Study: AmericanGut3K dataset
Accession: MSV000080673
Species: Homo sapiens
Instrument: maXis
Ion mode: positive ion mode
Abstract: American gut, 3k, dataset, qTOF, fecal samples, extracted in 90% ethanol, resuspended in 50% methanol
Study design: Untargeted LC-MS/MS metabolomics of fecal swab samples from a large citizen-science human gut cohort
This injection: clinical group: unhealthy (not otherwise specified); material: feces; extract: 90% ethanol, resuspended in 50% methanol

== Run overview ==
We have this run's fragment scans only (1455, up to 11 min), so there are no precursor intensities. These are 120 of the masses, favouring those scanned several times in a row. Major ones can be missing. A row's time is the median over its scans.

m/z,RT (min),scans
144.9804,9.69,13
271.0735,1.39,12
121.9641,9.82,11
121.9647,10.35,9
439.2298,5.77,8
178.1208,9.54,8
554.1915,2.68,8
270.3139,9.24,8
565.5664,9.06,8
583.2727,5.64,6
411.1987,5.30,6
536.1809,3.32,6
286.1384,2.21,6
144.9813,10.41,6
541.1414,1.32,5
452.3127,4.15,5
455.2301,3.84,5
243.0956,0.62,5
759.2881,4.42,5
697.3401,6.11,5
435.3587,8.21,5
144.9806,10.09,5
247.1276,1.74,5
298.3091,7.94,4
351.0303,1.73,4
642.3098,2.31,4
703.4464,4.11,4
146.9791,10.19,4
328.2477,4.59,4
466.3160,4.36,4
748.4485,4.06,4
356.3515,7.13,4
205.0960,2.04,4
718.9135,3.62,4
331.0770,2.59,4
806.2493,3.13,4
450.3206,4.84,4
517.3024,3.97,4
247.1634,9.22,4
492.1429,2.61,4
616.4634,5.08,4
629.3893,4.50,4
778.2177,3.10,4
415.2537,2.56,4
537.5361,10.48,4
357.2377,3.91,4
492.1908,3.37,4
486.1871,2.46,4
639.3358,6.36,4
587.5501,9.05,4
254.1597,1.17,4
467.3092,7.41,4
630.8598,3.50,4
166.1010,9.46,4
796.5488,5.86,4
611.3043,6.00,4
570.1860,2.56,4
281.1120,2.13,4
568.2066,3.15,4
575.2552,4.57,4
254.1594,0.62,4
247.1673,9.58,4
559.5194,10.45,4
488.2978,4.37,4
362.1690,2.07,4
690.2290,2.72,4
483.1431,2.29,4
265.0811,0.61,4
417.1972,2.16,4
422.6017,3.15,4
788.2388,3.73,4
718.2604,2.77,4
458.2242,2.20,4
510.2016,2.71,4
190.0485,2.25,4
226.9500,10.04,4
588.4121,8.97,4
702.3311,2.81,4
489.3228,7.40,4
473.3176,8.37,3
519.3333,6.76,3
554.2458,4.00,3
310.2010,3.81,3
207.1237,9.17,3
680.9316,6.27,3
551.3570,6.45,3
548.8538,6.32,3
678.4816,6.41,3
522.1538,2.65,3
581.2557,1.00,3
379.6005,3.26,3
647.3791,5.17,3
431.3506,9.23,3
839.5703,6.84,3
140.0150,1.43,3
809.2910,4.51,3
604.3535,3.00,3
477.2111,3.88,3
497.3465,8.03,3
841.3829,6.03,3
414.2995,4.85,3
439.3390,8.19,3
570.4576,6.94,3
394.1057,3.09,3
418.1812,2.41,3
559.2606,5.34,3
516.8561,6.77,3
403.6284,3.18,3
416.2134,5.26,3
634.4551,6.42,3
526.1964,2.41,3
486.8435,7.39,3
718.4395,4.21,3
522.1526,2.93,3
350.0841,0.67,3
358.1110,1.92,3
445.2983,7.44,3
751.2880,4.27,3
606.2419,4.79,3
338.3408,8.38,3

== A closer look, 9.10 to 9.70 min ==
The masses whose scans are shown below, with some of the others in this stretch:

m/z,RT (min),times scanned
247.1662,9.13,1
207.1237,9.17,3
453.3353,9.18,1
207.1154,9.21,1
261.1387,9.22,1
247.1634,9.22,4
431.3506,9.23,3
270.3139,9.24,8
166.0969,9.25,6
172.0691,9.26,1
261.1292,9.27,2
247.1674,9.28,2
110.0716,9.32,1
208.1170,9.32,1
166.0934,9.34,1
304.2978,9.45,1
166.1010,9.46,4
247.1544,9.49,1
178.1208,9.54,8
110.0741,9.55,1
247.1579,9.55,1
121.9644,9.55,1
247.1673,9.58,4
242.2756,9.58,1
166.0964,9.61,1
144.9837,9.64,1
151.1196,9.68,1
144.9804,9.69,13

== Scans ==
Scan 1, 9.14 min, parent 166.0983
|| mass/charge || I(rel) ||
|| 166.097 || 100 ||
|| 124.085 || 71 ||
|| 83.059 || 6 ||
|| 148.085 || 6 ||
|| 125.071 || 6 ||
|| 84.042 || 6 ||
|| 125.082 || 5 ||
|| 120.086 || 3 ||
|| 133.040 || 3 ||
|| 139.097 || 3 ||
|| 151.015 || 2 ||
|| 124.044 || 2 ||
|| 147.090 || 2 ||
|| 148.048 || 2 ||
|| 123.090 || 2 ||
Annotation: Best ion formula, uncertain: C8H12N3O+. This scan alone may not settle the call.

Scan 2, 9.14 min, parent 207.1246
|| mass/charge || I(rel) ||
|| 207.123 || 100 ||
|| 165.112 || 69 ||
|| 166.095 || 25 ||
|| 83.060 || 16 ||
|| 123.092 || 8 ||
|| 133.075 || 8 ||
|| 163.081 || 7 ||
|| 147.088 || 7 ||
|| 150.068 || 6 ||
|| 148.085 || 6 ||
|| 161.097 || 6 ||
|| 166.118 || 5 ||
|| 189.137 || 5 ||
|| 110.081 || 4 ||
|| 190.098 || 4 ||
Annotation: Composition C10H15N4O+; not identified further. This scan alone may not settle the call.

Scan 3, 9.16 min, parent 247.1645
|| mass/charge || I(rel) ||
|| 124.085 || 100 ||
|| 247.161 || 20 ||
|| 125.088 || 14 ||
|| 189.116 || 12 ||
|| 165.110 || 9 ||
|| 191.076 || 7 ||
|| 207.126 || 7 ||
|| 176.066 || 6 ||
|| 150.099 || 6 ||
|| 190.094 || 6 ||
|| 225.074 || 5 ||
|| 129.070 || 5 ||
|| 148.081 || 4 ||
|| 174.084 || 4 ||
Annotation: Best ion formula, uncertain: C11H23N2O4+. This scan alone may not settle the call.

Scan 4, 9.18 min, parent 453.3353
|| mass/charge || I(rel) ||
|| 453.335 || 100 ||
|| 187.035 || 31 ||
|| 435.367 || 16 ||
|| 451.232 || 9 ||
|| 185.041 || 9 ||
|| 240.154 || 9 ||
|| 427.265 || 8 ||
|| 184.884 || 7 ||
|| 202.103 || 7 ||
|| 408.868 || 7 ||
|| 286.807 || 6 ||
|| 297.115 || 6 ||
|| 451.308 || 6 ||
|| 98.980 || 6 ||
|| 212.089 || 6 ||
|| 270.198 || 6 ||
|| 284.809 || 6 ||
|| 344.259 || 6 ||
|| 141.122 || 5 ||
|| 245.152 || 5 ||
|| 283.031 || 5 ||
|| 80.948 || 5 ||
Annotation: Best ion formula, uncertain: C30H45O3+. This scan alone may not settle the call.

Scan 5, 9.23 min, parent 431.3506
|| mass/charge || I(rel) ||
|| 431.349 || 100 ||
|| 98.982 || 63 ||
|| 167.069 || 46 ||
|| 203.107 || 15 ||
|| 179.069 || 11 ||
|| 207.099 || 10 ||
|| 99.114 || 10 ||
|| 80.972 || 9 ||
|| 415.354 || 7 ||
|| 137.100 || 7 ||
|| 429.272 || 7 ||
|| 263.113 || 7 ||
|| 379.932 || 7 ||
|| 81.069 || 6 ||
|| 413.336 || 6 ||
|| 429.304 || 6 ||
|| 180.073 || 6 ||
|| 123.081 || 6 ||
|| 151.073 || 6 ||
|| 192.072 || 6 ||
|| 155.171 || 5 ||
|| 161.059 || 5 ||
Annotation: Composition C28H47O3+; not identified further. This scan alone may not settle the call.

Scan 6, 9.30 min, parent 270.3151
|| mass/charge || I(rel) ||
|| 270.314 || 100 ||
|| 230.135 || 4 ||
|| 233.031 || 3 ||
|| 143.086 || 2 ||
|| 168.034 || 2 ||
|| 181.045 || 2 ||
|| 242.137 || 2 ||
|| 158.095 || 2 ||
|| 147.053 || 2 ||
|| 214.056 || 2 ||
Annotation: Best ion formula, uncertain: C18H40N+.

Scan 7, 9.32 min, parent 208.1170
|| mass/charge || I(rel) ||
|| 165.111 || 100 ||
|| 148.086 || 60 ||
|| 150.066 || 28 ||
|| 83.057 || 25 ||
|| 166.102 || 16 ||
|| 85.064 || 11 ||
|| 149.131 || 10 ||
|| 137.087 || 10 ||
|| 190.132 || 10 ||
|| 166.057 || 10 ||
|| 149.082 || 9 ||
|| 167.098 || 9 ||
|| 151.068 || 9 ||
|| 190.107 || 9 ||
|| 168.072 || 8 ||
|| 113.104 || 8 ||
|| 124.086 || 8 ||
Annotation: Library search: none. Formula: undetermined. Neutral losses: HNCO to 165.111. By mass alone: 148.086 C8H10N3+.

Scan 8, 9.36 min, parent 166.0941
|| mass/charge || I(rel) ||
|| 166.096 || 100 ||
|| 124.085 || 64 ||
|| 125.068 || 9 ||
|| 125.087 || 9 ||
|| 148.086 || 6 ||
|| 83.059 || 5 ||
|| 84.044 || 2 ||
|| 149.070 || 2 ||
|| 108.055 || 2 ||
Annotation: Best ion formula, uncertain: C10H13O2+. What was isolated is the M+1 isotope of that ion.

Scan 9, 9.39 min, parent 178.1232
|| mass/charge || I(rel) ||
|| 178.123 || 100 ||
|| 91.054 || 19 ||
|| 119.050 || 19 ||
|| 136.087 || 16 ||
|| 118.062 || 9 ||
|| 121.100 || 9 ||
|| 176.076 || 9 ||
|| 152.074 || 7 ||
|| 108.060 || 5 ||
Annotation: Composition C11H16NO+; not identified further.
Peak assignments:
- 91.054: C7H7+ loss of C4H9NO
- 119.050: C8H7O+ loss of C3H9N
- 121.100: C9H13+ loss of C2H3NO
- 178.123: C11H16NO+ (precursor)

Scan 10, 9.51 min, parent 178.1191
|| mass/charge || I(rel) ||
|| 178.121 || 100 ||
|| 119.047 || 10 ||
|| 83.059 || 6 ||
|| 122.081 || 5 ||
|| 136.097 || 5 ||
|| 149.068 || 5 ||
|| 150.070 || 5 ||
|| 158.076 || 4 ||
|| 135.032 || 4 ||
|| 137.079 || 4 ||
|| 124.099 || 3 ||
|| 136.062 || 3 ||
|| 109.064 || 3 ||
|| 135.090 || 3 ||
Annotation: Best ion formula, uncertain: C9H17NNaO+. This scan alone may not settle the call.

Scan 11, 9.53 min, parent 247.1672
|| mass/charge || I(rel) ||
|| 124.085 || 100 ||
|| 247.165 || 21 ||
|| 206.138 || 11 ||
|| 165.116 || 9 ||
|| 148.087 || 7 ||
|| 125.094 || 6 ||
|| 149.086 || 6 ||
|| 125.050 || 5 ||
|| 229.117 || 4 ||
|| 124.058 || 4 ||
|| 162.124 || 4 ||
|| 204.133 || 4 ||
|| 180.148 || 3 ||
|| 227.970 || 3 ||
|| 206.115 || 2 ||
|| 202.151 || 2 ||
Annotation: Composition C12H19N6+; not identified further. This scan alone may not settle the call. Some main peaks are unassigned, so the spectrum may be mixed.

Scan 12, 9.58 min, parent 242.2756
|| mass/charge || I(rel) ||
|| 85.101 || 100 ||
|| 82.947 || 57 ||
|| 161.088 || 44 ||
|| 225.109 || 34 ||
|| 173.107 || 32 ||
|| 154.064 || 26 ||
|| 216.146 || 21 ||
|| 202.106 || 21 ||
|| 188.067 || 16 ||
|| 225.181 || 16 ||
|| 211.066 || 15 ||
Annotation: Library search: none. Formula: undetermined.

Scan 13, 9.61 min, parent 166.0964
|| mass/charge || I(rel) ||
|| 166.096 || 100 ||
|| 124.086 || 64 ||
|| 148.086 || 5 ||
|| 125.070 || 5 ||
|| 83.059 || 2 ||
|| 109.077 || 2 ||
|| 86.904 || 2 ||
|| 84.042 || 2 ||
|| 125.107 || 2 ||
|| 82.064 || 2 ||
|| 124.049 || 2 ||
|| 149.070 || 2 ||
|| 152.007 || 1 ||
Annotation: Ion C8H12N3O+, likely [M+H]+ of C8H11N3O; structure open.
Peak assignments:
- 124.086: C6H10N3+ loss of C2H2O
- 125.070: C6H9N2O+ loss of C2H3N
- 148.086: C8H10N3+ loss of H2O
- 166.096: C8H12N3O+ (precursor)
Candidates for C8H11N3O [M+H]+, with the chance of each:
- CC(=O)Nc1ccc(C)c(N)n1 (in silico) (0.08)
- CC(=O)Nc1cc(C)cc(N)n1 (in silico) (0.04)
- CC(=O)Nc1nc(N)ccc1C (in silico) (0.03)
- something else (0.85)

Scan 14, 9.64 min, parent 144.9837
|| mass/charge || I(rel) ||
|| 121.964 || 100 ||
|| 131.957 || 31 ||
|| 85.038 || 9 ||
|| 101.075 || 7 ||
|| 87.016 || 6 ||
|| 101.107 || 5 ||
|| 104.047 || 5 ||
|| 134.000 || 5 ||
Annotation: Best ion formula, uncertain: C5H2N2NaS+. This scan alone may not settle the call. Some main peaks are unassigned, so the spectrum may be mixed.

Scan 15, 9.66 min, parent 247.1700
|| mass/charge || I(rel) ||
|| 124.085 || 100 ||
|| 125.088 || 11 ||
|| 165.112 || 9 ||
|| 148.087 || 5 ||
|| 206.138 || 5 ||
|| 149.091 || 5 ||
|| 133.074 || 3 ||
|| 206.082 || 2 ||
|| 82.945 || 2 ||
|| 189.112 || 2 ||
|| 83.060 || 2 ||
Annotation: Best ion formula, uncertain: C16H23O2+. This scan alone may not settle the call. Some main peaks are unassigned, so the spectrum may be mixed.

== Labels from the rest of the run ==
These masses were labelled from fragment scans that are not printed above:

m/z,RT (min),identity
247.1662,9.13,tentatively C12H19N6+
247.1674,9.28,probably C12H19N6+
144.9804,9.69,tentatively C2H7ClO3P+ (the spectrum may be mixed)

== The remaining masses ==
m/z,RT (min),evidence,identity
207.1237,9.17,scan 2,probably C10H15N4O+
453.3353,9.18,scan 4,tentatively C30H45O3+
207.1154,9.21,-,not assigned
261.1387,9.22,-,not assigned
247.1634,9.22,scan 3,tentatively C11H23N2O4+
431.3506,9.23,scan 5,probably C28H47O3+
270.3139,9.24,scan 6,tentatively C18H40N+
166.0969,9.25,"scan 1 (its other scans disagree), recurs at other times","tentatively C8H12N3O+ (perhaps background, or a peak's tail)"
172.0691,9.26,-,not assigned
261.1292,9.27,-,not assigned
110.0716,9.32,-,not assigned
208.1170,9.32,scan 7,not assigned
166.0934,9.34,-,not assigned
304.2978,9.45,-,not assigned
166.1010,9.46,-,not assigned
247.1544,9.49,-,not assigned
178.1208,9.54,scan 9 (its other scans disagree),C11H16NO+
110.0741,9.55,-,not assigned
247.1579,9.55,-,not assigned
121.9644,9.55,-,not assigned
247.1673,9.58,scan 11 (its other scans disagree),probably C12H19N6+ (the spectrum may be mixed)
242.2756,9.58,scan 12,not assigned
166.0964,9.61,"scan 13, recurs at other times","probably C8H11N3O [M+H]+ (perhaps background, or a peak's tail)"
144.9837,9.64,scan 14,tentatively C5H2N2NaS+ (the spectrum may be mixed)
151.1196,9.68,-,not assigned